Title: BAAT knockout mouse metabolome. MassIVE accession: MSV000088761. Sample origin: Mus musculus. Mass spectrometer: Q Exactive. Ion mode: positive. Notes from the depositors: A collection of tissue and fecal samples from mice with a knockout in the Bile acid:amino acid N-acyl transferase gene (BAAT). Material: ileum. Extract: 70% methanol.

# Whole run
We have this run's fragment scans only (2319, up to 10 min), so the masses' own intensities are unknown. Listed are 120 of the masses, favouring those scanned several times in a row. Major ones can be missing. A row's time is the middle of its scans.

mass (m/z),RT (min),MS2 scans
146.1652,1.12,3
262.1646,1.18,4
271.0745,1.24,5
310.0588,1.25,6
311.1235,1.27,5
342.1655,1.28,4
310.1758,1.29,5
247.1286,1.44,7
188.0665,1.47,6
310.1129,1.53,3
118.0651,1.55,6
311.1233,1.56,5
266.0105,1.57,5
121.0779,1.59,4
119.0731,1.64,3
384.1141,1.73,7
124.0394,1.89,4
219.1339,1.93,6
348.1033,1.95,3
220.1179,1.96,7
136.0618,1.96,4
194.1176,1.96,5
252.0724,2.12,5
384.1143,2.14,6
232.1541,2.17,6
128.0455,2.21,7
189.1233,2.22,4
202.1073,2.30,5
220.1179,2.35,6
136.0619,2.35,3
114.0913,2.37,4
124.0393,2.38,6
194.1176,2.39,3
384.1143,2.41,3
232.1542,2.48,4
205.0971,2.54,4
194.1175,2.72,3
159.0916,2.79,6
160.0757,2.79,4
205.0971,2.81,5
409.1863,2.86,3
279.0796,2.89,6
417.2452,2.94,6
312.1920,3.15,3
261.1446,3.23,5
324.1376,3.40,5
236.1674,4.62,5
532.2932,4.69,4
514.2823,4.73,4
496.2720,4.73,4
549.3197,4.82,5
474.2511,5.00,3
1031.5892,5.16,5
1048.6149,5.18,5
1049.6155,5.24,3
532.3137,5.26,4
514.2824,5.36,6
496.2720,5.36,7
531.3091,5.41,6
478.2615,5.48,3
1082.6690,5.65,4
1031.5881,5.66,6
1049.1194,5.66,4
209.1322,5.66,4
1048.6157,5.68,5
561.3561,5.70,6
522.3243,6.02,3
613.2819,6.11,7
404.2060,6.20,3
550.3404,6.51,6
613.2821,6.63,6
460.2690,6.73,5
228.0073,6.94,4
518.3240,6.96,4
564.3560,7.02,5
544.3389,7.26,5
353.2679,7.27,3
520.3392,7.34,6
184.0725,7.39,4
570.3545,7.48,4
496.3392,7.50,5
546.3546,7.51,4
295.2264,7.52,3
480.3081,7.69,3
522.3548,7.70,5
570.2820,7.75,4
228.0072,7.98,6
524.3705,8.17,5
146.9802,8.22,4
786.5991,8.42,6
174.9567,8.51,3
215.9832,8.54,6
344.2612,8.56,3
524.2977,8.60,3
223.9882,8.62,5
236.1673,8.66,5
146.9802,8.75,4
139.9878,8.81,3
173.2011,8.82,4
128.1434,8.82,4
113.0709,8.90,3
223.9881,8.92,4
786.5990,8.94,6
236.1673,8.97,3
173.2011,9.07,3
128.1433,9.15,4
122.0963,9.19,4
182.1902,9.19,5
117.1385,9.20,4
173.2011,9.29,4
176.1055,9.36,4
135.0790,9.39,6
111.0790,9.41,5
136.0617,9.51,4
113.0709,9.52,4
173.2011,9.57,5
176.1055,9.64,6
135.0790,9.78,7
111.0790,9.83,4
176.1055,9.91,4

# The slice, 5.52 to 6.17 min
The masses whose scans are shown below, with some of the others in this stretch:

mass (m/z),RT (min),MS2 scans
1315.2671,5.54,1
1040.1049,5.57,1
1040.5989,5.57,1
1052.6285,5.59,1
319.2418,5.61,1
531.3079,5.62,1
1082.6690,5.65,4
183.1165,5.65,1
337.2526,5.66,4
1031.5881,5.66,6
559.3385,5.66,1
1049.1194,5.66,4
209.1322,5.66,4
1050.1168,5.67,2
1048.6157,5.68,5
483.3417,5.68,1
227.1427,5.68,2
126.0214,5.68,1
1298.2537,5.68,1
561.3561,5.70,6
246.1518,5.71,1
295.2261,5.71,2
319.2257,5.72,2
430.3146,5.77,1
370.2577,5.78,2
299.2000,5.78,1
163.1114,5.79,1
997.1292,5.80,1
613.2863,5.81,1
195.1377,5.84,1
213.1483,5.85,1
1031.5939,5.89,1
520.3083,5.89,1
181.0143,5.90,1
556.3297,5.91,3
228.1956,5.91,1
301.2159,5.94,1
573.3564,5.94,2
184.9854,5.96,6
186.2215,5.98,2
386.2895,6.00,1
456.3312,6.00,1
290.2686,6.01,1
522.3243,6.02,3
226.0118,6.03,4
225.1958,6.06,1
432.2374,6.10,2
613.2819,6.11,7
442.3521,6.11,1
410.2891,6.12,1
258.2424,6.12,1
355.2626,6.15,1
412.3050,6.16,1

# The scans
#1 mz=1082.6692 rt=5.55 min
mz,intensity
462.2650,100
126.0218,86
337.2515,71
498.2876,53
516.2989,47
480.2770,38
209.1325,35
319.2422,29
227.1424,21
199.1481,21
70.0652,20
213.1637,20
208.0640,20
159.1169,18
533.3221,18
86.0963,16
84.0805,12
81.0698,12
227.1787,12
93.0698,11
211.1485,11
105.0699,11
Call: Small ions: 159.1169 C12H15+, 105.0699 C8H9+, 93.0698 C7H9+, 86.0963 C5H12N+, 84.0805 C5H10N+, 81.0698 C6H9+, 70.0652 C4H8N+. Commonly read as 86.0963 (leucine or isoleucine immonium), 70.0652 (proline immonium), though other structures fit. No formula scored well. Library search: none.

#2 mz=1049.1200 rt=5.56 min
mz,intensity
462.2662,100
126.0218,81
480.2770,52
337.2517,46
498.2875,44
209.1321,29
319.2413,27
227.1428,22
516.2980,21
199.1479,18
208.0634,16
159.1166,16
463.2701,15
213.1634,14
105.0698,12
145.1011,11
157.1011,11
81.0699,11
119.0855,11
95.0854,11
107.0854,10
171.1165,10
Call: Small ions: 171.1165 C13H15+, 159.1166 C12H15+, 157.1011 C12H13+, 145.1011 C11H13+, 119.0855 C9H11+, 107.0854 C8H11+, 105.0698 C8H9+, 95.0854 C7H11+, 81.0699 C6H9+. No formula scored well. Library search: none.

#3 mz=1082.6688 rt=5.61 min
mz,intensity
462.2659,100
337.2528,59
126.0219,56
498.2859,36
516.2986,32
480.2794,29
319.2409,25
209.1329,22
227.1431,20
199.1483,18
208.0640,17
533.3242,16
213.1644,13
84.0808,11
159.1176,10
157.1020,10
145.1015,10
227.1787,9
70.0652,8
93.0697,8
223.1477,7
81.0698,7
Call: Small ions: 145.1015 C11H13+, 93.0697 C7H9+, 84.0808 C5H10N+, 81.0698 C6H9+, 70.0652 C4H8N+. No formula scored well. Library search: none.

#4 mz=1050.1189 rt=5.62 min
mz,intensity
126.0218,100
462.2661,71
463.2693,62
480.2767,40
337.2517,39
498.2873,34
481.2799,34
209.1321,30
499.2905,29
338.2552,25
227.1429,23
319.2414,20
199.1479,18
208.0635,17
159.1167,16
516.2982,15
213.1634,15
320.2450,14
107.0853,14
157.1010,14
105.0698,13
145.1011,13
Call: Small ions: 159.1167 C12H15+, 157.1010 C12H13+, 145.1011 C11H13+, 107.0853 C8H11+, 105.0698 C8H9+. No formula scored well. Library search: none.

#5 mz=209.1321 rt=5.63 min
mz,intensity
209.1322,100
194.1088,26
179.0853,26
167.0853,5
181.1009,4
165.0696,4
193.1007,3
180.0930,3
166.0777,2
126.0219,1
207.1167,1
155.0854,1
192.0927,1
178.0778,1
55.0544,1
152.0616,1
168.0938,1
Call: Ion formula C16H17+; adduct and structure open.
Fragment ions:
m/z 209.1322 C16H17+ precursor
m/z 194.1088 C15H14+•
m/z 193.1007 C15H13+ (loss of CH4)
m/z 181.1009 C14H13+ (loss of C2H4)
m/z 180.0930 C14H12+•
m/z 179.0853 C14H11+ (loss of C2H6)
m/z 167.0853 C13H11+ (loss of C3H6)
m/z 165.0696 C13H9+ (loss of C3H8)
m/z 155.0854 C12H11+ (loss of C4H6)

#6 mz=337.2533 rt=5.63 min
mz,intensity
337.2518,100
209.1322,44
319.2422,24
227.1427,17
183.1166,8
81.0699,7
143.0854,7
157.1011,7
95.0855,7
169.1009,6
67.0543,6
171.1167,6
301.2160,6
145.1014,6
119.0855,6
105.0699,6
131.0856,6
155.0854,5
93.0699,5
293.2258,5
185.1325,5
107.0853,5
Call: Tentative composition C24H33O+. This scan alone may not settle the call.
Fragment ions:
m/z 337.2518 C24H33O+ precursor
m/z 319.2422 C24H31+ (loss of H2O)
m/z 293.2258 C22H29+ (loss of C2H4O)
m/z 227.1427 C16H19O+
m/z 209.1322 C16H17+
m/z 185.1325 C14H17+
m/z 183.1166 C14H15+
m/z 171.1167 C13H15+
m/z 169.1009 C13H13+
m/z 157.1011 C12H13+
m/z 155.0854 C12H11+
m/z 145.1014 C11H13+
m/z 143.0854 C11H11+
m/z 131.0856 C10H11+
m/z 119.0855 C9H11+
m/z 107.0853 C8H11+
m/z 105.0699 C8H9+
m/z 95.0855 C7H11+
m/z 93.0699 C7H9+
m/z 81.0699 C6H9+
m/z 67.0543 C5H7+

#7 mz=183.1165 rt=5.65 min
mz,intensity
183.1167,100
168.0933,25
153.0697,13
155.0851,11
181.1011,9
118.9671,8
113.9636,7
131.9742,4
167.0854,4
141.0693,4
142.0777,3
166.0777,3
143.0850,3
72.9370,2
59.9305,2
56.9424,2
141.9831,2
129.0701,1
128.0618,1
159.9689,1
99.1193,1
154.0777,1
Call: Ion formula C14H15+; adduct and structure open.
Fragment ions:
m/z 183.1167 C14H15+ precursor
m/z 168.0933 C13H12+•
m/z 167.0854 C13H11+ (loss of CH4)
m/z 155.0851 C12H11+ (loss of C2H4)
m/z 153.0697 C12H9+ (loss of C2H6)
m/z 143.0850 C11H11+ (loss of C3H4)
m/z 142.0777 C11H10+•
m/z 141.0693 C11H9+ (loss of C3H6)
m/z 129.0701 C10H9+ (loss of C4H6)

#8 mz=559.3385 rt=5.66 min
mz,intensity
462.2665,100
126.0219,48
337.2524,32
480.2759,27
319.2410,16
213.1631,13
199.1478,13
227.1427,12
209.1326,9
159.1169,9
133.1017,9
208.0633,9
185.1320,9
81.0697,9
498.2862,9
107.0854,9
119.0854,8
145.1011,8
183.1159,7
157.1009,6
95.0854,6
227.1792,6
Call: Ion C28H51N2O7S+; neutral C28H47NO7S, RDBE 6; structure open.
Fragment ions:
m/z 498.2862 C26H44NO6S+ (loss of C2H7NO)
m/z 480.2759 C26H42NO5S+
m/z 462.2665 C26H40NO4S+
m/z 337.2524 C16H37N2O3S+
m/z 319.2410 C16H35N2O2S+
m/z 227.1792 C17H23+
m/z 227.1427 C16H19O+
m/z 213.1631 C16H21+
m/z 209.1326 C16H17+
m/z 208.0633 C7H14NO4S+
m/z 199.1478 C15H19+
m/z 185.1320 C14H17+
m/z 183.1159 C14H15+
m/z 159.1169 C12H15+
m/z 157.1009 C12H13+
m/z 145.1011 C11H13+
m/z 133.1017 C10H13+
m/z 126.0219 C2H8NO3S+
m/z 119.0854 C9H11+
m/z 107.0854 C8H11+
m/z 95.0854 C7H11+
m/z 81.0697 C6H9+

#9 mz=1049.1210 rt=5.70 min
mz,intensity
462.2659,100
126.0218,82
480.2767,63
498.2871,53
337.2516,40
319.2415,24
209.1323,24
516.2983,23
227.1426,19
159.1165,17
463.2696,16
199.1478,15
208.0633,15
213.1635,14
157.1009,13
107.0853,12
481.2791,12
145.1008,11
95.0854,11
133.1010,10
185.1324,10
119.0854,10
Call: Small ions: 159.1165 C12H15+, 157.1009 C12H13+, 145.1008 C11H13+, 133.1010 C10H13+, 119.0854 C9H11+, 107.0853 C8H11+, 95.0854 C7H11+. No formula scored well. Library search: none.

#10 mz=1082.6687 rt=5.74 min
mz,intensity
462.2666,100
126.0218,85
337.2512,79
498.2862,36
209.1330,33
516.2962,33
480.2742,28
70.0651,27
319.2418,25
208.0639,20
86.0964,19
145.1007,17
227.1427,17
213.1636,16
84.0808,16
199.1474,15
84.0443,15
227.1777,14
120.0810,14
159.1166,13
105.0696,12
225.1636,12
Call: Small ions: 159.1166 C12H15+, 145.1007 C11H13+, 120.0810 C8H10N+, 105.0696 C8H9+, 86.0964 C5H12N+, 84.0808 C5H10N+, 84.0443 C4H6NO+, 70.0651 C4H8N+. Commonly read as 86.0964 (leucine or isoleucine immonium), 84.0808 (lysine or pipecolate immonium), 70.0651 (proline immonium), though other structures fit. No formula scored well. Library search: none.

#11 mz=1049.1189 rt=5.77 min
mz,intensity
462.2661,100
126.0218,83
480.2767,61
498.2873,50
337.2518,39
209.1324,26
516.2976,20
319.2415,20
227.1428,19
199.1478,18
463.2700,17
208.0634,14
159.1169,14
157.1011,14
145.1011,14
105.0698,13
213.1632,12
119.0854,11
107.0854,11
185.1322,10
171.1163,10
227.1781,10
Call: Small ions: 171.1163 C13H15+, 159.1169 C12H15+, 157.1011 C12H13+, 145.1011 C11H13+, 119.0854 C9H11+, 107.0854 C8H11+, 105.0698 C8H9+. No formula scored well. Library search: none.

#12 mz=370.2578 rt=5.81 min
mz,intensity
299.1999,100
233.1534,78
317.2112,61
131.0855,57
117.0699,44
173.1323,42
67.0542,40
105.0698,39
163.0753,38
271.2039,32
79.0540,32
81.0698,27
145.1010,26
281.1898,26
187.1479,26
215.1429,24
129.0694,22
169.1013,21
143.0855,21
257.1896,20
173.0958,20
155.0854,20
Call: Likely Prostaglandin E2, CCCCCC(O)C=CC1C(O)CC(=O)C1CC=CCCCC(=O)O or a close isomer (C20H32O5, [M+NH4]+). Class: Fatty Acyls.
Structure candidates for C20H32O5 [M+NH4]+, most likely first:
Prostaglandin E2, CCCCCC(O)C=CC1C(O)CC(=O)C1CC=CCCCC(=O)O 0.34
PGI2, CCCCCC(O)C=CC1C(O)CC2OC(=CCCCC(=O)O)CC21 0.06
CCCCCC=CCC(O)C=CC1C(=O)CC(O)C1CCCC(=O)O 0.06
CCCCC(O)CC=CC1C(O)CC(=O)C1CC=CCCCC(=O)O 0.04
CCCCCC(O)C=CC1C(O)CC2OCC(=CCCCC(=O)O)C21 0.03
not listed 0.47
Fragment ions:
m/z 317.2112 C20H29O3+ (loss of 2 H2O + NH3)
m/z 299.1999 C20H27O2+
m/z 281.1898 C20H25O+
m/z 257.1896 C18H25O+
m/z 187.1479 C14H19+
m/z 173.1323 C13H17+
m/z 173.0958 C12H13O+
m/z 169.1013 C13H13+
m/z 163.0753 C10H11O2+
m/z 155.0854 C12H11+
m/z 145.1010 C11H13+
m/z 143.0855 C11H11+
m/z 131.0855 C10H11+
m/z 129.0694 C10H9+
m/z 117.0699 C9H9+
m/z 105.0698 C8H9+
m/z 81.0698 C6H9+
m/z 79.0540 C6H7+
m/z 67.0542 C5H7+

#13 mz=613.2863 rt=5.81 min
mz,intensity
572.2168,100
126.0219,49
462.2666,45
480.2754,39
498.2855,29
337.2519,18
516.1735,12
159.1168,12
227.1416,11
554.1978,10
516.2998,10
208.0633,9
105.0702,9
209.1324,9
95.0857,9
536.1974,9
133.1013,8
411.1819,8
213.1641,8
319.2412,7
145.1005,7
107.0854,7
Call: Small ions: 159.1168 C12H15+, 145.1005 C11H13+, 133.1013 C10H13+, 107.0854 C8H11+, 105.0702 C8H9+, 95.0857 C7H11+. No formula scored well. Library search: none.

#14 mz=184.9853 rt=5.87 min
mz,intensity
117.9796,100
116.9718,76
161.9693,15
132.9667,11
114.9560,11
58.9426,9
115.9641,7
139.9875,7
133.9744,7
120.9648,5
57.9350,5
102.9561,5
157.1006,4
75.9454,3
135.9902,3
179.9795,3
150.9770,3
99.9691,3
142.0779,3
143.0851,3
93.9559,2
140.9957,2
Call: Reads as inorganic or metal-containing ion.

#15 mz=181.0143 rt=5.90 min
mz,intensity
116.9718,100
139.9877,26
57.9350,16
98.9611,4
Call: Reads as inorganic or metal-containing ion.

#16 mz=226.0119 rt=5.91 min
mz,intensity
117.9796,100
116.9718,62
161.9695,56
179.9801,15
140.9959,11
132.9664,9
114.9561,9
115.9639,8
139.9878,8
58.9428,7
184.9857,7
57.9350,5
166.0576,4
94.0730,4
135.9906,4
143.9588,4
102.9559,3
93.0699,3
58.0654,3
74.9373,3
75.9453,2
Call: Reads as inorganic or metal-containing ion.

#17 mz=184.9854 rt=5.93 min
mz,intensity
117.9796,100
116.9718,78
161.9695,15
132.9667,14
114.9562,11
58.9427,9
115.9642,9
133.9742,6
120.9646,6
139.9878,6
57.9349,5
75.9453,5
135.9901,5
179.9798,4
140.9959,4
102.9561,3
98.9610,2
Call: Reads as inorganic or metal-containing ion.

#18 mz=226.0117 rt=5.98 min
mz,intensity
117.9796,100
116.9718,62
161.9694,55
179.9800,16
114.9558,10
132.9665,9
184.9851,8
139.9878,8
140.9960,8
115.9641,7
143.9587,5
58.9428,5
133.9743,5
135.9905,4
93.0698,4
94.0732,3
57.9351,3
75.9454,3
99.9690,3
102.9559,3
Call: Reads as inorganic or metal-containing ion.

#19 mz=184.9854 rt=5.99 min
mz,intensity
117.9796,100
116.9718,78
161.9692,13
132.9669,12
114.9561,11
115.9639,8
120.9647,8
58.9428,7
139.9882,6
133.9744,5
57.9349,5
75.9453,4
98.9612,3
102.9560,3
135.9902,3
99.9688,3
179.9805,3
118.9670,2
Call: Reads as inorganic or metal-containing ion.

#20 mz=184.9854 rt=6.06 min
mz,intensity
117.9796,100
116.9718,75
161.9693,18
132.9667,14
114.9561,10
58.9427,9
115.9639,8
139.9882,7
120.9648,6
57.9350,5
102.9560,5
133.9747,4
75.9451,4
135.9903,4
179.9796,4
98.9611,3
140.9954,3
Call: Reads as inorganic or metal-containing ion.

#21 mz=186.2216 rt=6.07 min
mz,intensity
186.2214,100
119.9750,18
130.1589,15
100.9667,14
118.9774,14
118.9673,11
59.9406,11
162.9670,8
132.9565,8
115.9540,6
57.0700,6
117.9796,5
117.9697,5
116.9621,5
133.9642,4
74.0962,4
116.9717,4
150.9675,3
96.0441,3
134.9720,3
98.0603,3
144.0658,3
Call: Ion formula C12H28N+; adduct and structure open.

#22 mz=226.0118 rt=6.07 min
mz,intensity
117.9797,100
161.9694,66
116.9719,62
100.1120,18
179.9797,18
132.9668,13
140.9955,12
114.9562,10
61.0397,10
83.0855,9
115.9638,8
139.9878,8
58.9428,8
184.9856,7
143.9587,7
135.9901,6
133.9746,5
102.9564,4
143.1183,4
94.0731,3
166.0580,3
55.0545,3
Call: Reads as inorganic or metal-containing ion.

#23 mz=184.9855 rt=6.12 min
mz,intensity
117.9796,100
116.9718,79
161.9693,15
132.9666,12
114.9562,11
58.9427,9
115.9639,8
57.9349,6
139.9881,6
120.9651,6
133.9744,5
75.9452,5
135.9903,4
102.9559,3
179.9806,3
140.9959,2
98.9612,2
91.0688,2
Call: Reads as inorganic or metal-containing ion.

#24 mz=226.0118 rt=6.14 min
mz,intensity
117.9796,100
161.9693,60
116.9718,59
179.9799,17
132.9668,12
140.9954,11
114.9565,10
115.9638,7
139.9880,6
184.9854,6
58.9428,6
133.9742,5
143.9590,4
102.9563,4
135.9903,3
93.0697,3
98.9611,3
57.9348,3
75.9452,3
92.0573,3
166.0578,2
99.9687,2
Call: Reads as inorganic or metal-containing ion.

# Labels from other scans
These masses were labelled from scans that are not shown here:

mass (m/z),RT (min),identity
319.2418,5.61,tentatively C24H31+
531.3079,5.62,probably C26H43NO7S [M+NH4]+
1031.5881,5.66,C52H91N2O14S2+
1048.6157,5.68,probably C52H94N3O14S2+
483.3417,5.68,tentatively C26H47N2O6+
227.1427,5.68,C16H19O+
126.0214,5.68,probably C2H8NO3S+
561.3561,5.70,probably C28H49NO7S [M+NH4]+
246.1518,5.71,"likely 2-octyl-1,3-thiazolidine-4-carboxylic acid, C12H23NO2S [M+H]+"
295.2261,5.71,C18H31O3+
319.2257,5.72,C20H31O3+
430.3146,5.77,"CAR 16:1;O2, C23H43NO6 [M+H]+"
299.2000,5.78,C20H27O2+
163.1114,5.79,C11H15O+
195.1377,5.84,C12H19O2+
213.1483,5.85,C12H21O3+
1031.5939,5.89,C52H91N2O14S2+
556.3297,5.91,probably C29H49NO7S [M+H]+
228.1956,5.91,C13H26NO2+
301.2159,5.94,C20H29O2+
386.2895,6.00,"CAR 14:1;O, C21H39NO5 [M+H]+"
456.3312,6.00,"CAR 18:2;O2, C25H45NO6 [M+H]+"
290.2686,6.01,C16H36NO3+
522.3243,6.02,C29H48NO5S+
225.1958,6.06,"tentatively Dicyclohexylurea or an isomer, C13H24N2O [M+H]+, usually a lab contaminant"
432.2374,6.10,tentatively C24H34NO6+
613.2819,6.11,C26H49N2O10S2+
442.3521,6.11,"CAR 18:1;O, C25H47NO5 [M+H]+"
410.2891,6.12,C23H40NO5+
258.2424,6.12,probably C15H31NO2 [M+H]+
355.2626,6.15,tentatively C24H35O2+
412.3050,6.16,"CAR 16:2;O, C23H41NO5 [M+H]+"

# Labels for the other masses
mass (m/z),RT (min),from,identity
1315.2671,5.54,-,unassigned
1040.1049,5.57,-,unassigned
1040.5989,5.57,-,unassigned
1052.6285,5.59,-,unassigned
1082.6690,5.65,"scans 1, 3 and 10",unassigned
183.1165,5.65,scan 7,C14H15+
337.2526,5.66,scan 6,tentatively C24H33O+
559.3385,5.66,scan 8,C28H51N2O7S+
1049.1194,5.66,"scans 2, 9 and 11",unassigned
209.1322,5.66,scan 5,C16H17+
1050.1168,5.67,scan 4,unassigned
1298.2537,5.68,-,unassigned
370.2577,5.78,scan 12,"likely Prostaglandin E2 or an isomer, C20H32O5 [M+NH4]+"
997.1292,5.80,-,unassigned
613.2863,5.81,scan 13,unassigned
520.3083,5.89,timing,probably [M+H-2H2O]+ of the molecule that gives 556.3297 (C29H49NO7S)
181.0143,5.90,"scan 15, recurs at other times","probably an inorganic or metal-containing ion (perhaps background, or a peak's tail)"
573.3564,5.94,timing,probably [M+NH4]+ of the molecule that gives 556.3297 (C29H49NO7S)
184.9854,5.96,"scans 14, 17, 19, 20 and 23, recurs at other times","probably an inorganic or metal-containing ion (perhaps background, or a peak's tail)"
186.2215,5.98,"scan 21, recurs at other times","probably C12H28N+ (perhaps background, or a peak's tail)"
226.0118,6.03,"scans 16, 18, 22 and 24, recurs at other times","probably an inorganic or metal-containing ion (perhaps background, or a peak's tail)"

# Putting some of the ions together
- At 5.91 min, 3 masses probably come from one molecule, C29H49NO7S: 556.3297 [M+H]+, 573.3564 [M+NH4]+ and 520.3083 [M+H-2H2O]+.